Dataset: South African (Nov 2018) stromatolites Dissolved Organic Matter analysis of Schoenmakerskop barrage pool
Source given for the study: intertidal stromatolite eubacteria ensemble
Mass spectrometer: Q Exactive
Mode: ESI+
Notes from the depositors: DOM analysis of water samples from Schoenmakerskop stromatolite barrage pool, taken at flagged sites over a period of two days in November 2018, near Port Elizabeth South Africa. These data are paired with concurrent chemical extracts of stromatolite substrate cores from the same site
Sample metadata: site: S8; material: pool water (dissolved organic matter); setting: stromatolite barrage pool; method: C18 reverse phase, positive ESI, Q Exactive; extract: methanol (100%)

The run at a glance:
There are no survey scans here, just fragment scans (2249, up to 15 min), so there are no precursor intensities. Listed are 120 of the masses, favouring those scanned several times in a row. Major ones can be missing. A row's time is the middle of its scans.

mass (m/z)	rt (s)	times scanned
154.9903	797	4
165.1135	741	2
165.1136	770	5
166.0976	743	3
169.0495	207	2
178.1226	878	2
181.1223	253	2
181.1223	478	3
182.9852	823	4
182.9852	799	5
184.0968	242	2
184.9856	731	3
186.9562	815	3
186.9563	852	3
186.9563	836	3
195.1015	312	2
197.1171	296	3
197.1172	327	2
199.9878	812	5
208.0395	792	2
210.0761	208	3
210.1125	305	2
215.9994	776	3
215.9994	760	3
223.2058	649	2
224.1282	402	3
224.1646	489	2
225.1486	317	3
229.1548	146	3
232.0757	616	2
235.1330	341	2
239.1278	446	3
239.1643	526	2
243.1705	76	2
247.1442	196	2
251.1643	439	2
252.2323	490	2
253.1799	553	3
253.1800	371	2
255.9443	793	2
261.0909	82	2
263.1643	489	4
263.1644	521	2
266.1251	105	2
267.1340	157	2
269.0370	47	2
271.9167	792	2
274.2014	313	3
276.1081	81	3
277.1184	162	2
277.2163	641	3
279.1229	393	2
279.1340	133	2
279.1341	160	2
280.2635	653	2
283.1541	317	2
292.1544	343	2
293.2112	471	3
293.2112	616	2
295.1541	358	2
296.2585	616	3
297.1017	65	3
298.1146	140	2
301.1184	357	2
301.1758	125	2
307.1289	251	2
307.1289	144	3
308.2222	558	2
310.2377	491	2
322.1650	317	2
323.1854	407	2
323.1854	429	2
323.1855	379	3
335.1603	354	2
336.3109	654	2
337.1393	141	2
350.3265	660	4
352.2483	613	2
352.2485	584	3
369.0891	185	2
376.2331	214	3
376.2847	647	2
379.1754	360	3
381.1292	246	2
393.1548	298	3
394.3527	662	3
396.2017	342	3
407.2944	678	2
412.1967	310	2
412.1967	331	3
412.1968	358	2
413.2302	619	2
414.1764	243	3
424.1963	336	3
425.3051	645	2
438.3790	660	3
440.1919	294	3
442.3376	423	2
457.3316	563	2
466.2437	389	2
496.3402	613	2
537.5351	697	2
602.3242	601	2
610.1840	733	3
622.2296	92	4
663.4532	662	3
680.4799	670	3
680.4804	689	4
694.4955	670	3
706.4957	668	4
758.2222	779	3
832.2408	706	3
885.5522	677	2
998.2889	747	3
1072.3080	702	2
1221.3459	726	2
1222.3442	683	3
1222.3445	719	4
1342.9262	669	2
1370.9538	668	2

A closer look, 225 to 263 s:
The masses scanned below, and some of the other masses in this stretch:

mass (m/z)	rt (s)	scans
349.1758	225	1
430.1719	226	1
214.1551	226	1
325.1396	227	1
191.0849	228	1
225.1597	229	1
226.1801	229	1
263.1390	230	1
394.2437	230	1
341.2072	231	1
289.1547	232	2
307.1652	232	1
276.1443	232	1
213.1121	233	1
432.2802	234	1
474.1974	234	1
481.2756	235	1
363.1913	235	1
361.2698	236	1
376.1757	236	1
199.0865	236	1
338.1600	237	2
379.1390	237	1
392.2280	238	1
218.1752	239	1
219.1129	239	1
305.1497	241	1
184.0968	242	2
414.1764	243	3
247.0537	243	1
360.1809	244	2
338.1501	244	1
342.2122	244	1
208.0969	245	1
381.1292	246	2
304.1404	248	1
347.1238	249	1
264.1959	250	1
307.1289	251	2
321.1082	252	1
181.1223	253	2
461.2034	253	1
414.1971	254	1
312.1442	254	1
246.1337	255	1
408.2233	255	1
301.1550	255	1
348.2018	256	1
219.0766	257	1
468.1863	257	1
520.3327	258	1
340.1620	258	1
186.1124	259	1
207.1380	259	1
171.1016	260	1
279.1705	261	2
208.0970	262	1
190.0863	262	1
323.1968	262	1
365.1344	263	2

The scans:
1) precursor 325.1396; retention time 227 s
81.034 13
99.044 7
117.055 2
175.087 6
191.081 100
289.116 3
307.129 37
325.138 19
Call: Likely Quinoxalinedione + 2Methyl +, Cc1cc2[nH]c(=O)c(=O)n(CC(O)C(O)C(O)CO)c2cc1C (C15H20N2O6, [M+H]+).
Peaks: 325.138 C15H21N2O6+ (precursor); 307.129 C15H19N2O5+ (H2O lost); 191.081 C10H11N2O2+; 175.087 C10H11N2O+; 99.044 C5H7O2+; 81.034 C5H5O+
Possible structures for C15H20N2O6 [M+H]+ (probability): Quinoxalinedione + 2Methyl +, Cc1cc2[nH]c(=O)c(=O)n(CC(O)C(O)C(O)CO)c2cc1C 0.84; something else 0.16

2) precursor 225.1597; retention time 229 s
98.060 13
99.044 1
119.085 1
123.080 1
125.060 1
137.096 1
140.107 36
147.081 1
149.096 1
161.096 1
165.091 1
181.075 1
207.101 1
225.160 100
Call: Ion C12H21N2O2+, likely [M+H]+ of C12H20N2O2; structure open.
Peaks: 225.160 C12H21N2O2+ (precursor); 140.107 C8H14NO+ (C4H7NO lost); 98.060 C5H8NO+
Possible structures for C12H20N2O2 [M+H]+ (probability): 1-[4-(2-oxopyrrolidin-1-yl)butyl]pyrrolidin-2-one, O=C1CCCN1CCCCN1CCCC1=O 0.11; N-[4-[[(E)-but-2-enoyl]amino]butyl]but-2-enamide, CC=CC(=O)NCCCCNC(=O)C=CC 0.06; something else 0.83

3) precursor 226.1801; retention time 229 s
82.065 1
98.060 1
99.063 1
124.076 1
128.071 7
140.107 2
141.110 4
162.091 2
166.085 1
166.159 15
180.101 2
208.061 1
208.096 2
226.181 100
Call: Tentative composition C13H24NO2+.
Peaks: 226.181 C13H24NO2+ (precursor); 166.159 C11H20N+ (C2H4O2 lost); 140.107 C8H14NO+ (C5H10O lost); 128.071 C6H10NO2+ (C7H14 lost); 124.076 C7H10NO+; 98.060 C5H8NO+; 82.065 C5H8N+

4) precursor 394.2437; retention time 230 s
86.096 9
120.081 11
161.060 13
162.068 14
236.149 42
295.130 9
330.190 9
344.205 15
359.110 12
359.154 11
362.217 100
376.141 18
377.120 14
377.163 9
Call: Tentative composition C18H36NO8+. A better scan would help confirm this.
Peaks: 362.217 C17H32NO7+ (CH4O lost); 236.149 C10H22NO5+; 162.068 C10H10O2+•; 161.060 C10H9O2+; 120.081 C8H10N+; 86.096 C5H12N+

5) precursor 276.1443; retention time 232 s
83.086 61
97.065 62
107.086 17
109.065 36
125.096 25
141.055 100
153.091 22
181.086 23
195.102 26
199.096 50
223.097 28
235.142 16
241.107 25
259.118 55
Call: Ion C12H22NO6+, likely [M+NH4]+ of C12H18O6; structure open.
Peaks: 259.118 C12H19O6+ (NH3 lost); 241.107 C12H17O5+ (H2O + NH3 lost); 223.097 C12H15O4+ (2 H2O + NH3 lost); 199.096 C10H15O4+ (C2H7NO2 lost); 195.102 C11H15O3+; 181.086 C10H13O3+; 153.091 C9H13O2+; 141.055 C7H9O3+; 125.096 C8H13O+; 109.065 C7H9O+; 107.086 C8H11+; 97.065 C6H9O+; 83.086 C6H11+

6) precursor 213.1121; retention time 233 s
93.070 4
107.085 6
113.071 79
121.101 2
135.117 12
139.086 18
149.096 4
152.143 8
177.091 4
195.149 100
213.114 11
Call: The ion is C11H17O4+. A better scan would help confirm this. Much of the strong signal is not assigned to this ion.

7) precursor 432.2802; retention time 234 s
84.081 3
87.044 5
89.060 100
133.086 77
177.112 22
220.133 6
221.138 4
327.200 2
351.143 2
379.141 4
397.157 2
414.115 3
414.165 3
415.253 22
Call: Likely Nonaethylene glycol, OCCOCCOCCOCCOCCOCCOCCOCCOCCO (C18H38O10, [M+NH4]+).
Peaks: 415.253 C18H39O10+ (NH3 lost); 220.133 C13H18NO2+; 177.112 C8H17O4+; 89.060 C4H9O2+; 87.044 C4H7O2+
Possible structures for C18H38O10 [M+NH4]+ (probability): Nonaethylene glycol, OCCOCCOCCOCCOCCOCCOCCOCCOCCO 0.86; something else 0.14

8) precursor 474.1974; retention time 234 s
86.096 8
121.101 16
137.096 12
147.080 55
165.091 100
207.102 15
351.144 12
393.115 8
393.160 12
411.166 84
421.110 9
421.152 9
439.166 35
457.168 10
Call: Tentative composition C21H32NO11+.
Peaks: 411.166 C20H27O9+ (CH5NO2 lost); 351.144 C18H23O7+; 207.102 C12H15O3+; 165.091 C10H13O2+; 147.080 C10H11O+; 137.096 C9H13O+

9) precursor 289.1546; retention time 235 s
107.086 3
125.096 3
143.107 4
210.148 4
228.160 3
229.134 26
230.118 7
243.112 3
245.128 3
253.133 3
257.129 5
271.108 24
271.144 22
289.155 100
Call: Tentative composition C16H21N2O3+.
Peaks: 289.155 C16H21N2O3+ (precursor); 271.144 C16H19N2O2+ (H2O lost); 257.129 C15H17N2O2+ (CH4O lost); 253.133 C16H17N2O+ (2 H2O lost); 245.128 C14H17N2O2+ (C2H4O lost); 243.112 C14H15N2O2+ (C2H6O lost); 230.118 C14H16NO2+ (C2H5NO lost); 229.134 C14H17N2O+ (C2H4O2 lost); 143.107 C8H15O2+; 125.096 C8H13O+; 107.086 C8H11+

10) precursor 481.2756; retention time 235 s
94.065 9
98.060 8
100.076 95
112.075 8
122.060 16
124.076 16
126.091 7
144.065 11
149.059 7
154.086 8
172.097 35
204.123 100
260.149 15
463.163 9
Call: Formula candidates: C21H41N2O10+, score 0.64. Under C21H41N2O10+: assigned ions: 260.149 C12H22NO5+, 204.123 C9H18NO4+, 172.097 C8H14NO3+, 154.086 C8H12NO2+, 149.059 C9H9O2+, 144.065 C6H10NO3+, 126.091 C7H12NO+, 124.076 C7H10NO+, 122.060 C7H8NO+, 112.075 C6H10NO+, 100.076 C5H10NO+, 98.060 C5H8NO+, 94.065 C6H8N+. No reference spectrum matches.

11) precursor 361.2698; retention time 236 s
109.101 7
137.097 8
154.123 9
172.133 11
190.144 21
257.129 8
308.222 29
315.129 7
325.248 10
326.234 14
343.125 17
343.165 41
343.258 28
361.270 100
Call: Ion C18H37N2O5+, likely [M+H]+ of C18H36N2O5; structure open.
Peaks: 361.270 C18H37N2O5+ (precursor); 343.258 C18H35N2O4+ (H2O lost); 325.248 C18H33N2O3+ (2 H2O lost); 308.222 C18H30NO3+ (2 H2O + NH3 lost); 190.144 C9H20NO3+; 172.133 C9H18NO2+; 154.123 C9H16NO+; 137.097 C9H13O+; 109.101 C8H13+

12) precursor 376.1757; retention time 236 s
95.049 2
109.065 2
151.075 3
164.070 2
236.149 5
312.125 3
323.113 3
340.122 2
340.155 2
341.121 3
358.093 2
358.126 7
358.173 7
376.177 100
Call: Tentative composition C20H26NO6+.
Peaks: 376.177 C20H26NO6+ (precursor); 340.155 C20H22NO4+ (2 H2O lost); 164.070 C9H10NO2+; 151.075 C9H11O2+; 109.065 C7H9O+; 95.049 C6H7O+

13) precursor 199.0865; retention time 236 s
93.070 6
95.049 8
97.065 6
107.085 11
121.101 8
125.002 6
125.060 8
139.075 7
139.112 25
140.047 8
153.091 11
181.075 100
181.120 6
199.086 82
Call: Ion C12H11N2O+, likely [M+H]+ of C12H10N2O; structure open.
Peaks: 199.086 C12H11N2O+ (precursor); 181.075 C12H9N2+ (H2O lost); 95.049 C6H7O+
Possible structures for C12H10N2O [M+H]+ (probability): 4-Nitrosodiphenylamine, O=Nc1ccc(Nc2ccccc2)cc1 0.25; something else 0.75

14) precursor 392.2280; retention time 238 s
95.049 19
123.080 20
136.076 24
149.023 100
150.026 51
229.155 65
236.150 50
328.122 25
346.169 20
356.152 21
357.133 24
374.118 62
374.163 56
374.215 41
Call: By mass alone: 136.076 C8H10NO+, 95.049 C6H7O+. Often a marker: 136.076 (tyrosine immonium); isomers are possible. Formula: undetermined. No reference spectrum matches.

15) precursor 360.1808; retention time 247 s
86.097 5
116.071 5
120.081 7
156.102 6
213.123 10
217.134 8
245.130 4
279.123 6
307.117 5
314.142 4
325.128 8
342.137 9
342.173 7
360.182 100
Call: The ion is C20H26NO5+. A better scan would help confirm this.

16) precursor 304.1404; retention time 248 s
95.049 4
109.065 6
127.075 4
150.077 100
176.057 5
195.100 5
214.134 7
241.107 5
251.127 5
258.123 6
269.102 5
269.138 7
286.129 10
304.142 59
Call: Ion C14H18N5O3+; neutral C14H17N5O3, RDBE 9; structure open.
Peaks: 304.142 C14H18N5O3+ (precursor); 286.129 C14H16N5O2+ (H2O lost); 214.134 C13H16N3+ (CH2N2O3 lost); 176.057 C7H6N5O+; 150.077 C6H8N5+; 109.065 C7H9O+; 95.049 C6H7O+

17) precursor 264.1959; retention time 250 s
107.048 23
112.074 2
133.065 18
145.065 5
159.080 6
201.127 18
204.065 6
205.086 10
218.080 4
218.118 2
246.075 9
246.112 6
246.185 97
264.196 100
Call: The ion is C16H26NO2+. A better scan would help confirm this.
Peaks: 264.196 C16H26NO2+ (precursor); 246.185 C16H24NO+ (H2O lost); 201.127 C14H17O+; 145.065 C10H9O+; 133.065 C9H9O+

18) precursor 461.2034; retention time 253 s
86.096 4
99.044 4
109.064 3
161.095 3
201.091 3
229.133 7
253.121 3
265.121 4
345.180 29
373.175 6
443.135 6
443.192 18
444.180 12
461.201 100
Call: Tentative composition C22H29N4O7+. A better scan would help confirm this.
Peaks: 461.201 C22H29N4O7+ (precursor); 443.192 C22H27N4O6+ (H2O lost); 373.175 C20H25N2O5+ (C2H4N2O2 lost); 345.180 C19H25N2O4+; 265.121 C16H15N3O+•; 253.121 C15H15N3O+•; 229.133 C14H17N2O+; 201.091 C13H13O2+; 161.095 C11H13O+; 109.064 C7H9O+; 99.044 C5H7O2+; 86.096 C5H12N+

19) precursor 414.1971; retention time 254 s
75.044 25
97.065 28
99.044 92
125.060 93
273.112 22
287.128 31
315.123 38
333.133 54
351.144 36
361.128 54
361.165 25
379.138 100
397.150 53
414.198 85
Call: By mass alone: 125.060 C7H9O2+, 99.044 C5H7O2+, 97.065 C6H9O+, 75.044 C3H7O2+. Formula: undetermined. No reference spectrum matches.

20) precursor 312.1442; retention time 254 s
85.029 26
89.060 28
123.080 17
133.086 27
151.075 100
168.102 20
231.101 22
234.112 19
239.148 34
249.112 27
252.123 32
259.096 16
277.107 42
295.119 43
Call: The ion is C15H22NO6+.
Peaks: 277.107 C15H17O5+ (H2O + NH3 lost); 259.096 C15H15O4+ (2 H2O + NH3 lost); 252.123 C13H18NO4+ (C2H4O2 lost); 249.112 C14H17O4+ (CH5NO2 lost); 234.112 C13H16NO3+ (C2H6O3 lost); 231.101 C14H15O3+; 168.102 C9H14NO2+; 151.075 C9H11O2+; 89.060 C4H9O2+; 85.029 C4H5O2+

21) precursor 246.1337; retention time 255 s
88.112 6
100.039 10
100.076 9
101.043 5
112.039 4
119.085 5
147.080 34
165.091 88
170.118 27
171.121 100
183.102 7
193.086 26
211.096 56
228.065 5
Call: Tentative composition C11H20NO5+.
Peaks: 211.096 C11H15O4+ (H2O + NH3 lost); 193.086 C11H13O3+ (2 H2O + NH3 lost); 183.102 C10H15O3+ (CH5NO2 lost); 170.118 C9H16NO2+ (C2H4O3 lost); 165.091 C10H13O2+; 147.080 C10H11O+; 119.085 C9H11+

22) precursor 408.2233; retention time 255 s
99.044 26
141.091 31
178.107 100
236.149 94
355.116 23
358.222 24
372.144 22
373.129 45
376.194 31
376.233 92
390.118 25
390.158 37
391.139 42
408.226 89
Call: By mass alone: 141.091 C8H13O2+, 99.044 C5H7O2+. Formula candidates: C18H34NO9+, score 0.21. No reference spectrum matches.

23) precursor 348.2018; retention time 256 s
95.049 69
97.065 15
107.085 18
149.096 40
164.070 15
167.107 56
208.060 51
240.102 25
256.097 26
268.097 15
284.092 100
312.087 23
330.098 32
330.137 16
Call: Ion C16H30NO7+, likely [M+NH4]+ of C16H26O7; structure open.

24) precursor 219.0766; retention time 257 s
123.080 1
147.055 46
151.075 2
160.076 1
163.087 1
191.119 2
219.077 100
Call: [M+H]+ of C11H10N2O3; a weak lead is O=C(O)CCn1cnc2ccccc2c1=O or something close to it.
Peaks: 219.077 C11H11N2O3+ (precursor); 151.075 C9H11O2+ (C2N2O lost); 147.055 C8H7N2O+ (C3H4O2 lost)
Possible structures for C11H10N2O3 [M+H]+ (probability): O=C(O)CCn1cnc2ccccc2c1=O 0.13; something else 0.87

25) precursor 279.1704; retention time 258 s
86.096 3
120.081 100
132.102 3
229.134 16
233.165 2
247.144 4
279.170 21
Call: [M+H]+ of C15H22N2O3; a weak lead is H-Phe-Leu-OH, CC(C)CC(NC(=O)C(N)Cc1ccccc1)C(=O)O or something close to it.
Peaks: 279.170 C15H23N2O3+ (precursor); 229.134 C14H17N2O+; 120.081 C8H10N+

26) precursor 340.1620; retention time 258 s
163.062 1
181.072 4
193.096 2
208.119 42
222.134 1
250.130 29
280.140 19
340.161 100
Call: Losses from the precursor: C2H4O2 to 280.140, C5H8O4 to 208.119. Formula: undetermined. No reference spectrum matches.

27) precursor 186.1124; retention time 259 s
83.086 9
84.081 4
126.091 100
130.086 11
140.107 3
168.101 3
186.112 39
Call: The ion is C9H16NO3+.
Peaks: 186.112 C9H16NO3+ (precursor); 130.086 C6H12NO2+ (C3H4O lost); 126.091 C7H12NO+ (C2H4O2 lost); 84.081 C5H10N+; 83.086 C6H11+

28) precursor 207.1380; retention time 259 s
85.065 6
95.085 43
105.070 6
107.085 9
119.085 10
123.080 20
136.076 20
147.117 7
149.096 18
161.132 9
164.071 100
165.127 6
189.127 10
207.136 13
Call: The ion is C13H19O2+.

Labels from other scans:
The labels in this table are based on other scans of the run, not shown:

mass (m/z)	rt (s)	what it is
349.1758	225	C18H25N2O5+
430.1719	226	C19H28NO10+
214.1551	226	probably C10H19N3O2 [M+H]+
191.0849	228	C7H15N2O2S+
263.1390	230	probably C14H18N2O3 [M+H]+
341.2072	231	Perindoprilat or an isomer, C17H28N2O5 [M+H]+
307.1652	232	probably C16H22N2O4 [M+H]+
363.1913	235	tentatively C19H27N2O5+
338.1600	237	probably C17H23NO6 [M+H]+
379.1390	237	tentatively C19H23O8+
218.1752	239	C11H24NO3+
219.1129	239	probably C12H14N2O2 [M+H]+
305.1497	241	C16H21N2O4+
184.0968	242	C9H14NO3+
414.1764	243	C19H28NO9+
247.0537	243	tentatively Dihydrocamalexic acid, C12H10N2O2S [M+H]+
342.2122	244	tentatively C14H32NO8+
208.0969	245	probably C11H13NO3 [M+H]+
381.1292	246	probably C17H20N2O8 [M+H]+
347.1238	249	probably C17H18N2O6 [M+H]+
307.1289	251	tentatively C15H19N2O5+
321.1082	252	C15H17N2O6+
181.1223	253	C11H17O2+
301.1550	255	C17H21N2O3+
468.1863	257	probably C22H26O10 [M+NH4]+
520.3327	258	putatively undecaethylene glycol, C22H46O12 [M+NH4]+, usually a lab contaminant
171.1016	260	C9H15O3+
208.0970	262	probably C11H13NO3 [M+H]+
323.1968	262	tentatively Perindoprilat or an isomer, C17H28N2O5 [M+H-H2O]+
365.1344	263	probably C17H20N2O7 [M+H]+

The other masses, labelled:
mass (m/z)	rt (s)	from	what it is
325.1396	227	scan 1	likely Quinoxalinedione + 2Methyl +, C15H20N2O6 [M+H]+
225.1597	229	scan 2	probably C12H20N2O2 [M+H]+
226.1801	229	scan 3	tentatively C13H24NO2+
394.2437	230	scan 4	tentatively C18H36NO8+
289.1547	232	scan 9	tentatively C16H21N2O3+
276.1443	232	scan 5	probably C12H18O6 [M+NH4]+
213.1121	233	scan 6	probably C11H17O4+ (the spectrum may be mixed)
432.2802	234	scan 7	likely Nonaethylene glycol, C18H38O10 [M+NH4]+, usually a lab contaminant
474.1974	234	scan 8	tentatively C21H32NO11+
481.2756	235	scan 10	unknown
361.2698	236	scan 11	probably C18H36N2O5 [M+H]+
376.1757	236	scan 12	tentatively C20H26NO6+
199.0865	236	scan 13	probably C12H10N2O [M+H]+
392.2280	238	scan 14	unknown
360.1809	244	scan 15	probably C20H26NO5+
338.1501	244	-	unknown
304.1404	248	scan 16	C14H18N5O3+
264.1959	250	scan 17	probably C16H26NO2+
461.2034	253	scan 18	tentatively C22H29N4O7+
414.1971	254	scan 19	unknown
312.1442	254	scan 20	C15H22NO6+
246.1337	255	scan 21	tentatively C11H20NO5+
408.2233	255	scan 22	unknown
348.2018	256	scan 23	probably C16H26O7 [M+NH4]+
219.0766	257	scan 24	tentatively O=C(O)CCn1cnc2ccccc2c1=O or an isomer, C11H10N2O3 [M+H]+
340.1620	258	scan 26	unknown
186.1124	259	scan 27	C9H16NO3+
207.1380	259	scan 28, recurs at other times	probably C13H19O2+ (perhaps background, or a peak's tail)
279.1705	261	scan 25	tentatively H-Phe-Leu-OH or an isomer, C15H22N2O3 [M+H]+
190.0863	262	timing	probably [M+H-H2O]+ of the molecule that gives 208.0970 (C11H13NO3)

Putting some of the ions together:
- At 262 s, 2 masses probably come from one molecule, C11H13NO3: 208.0970 [M+H]+ and 190.0863 [M+H-H2O]+.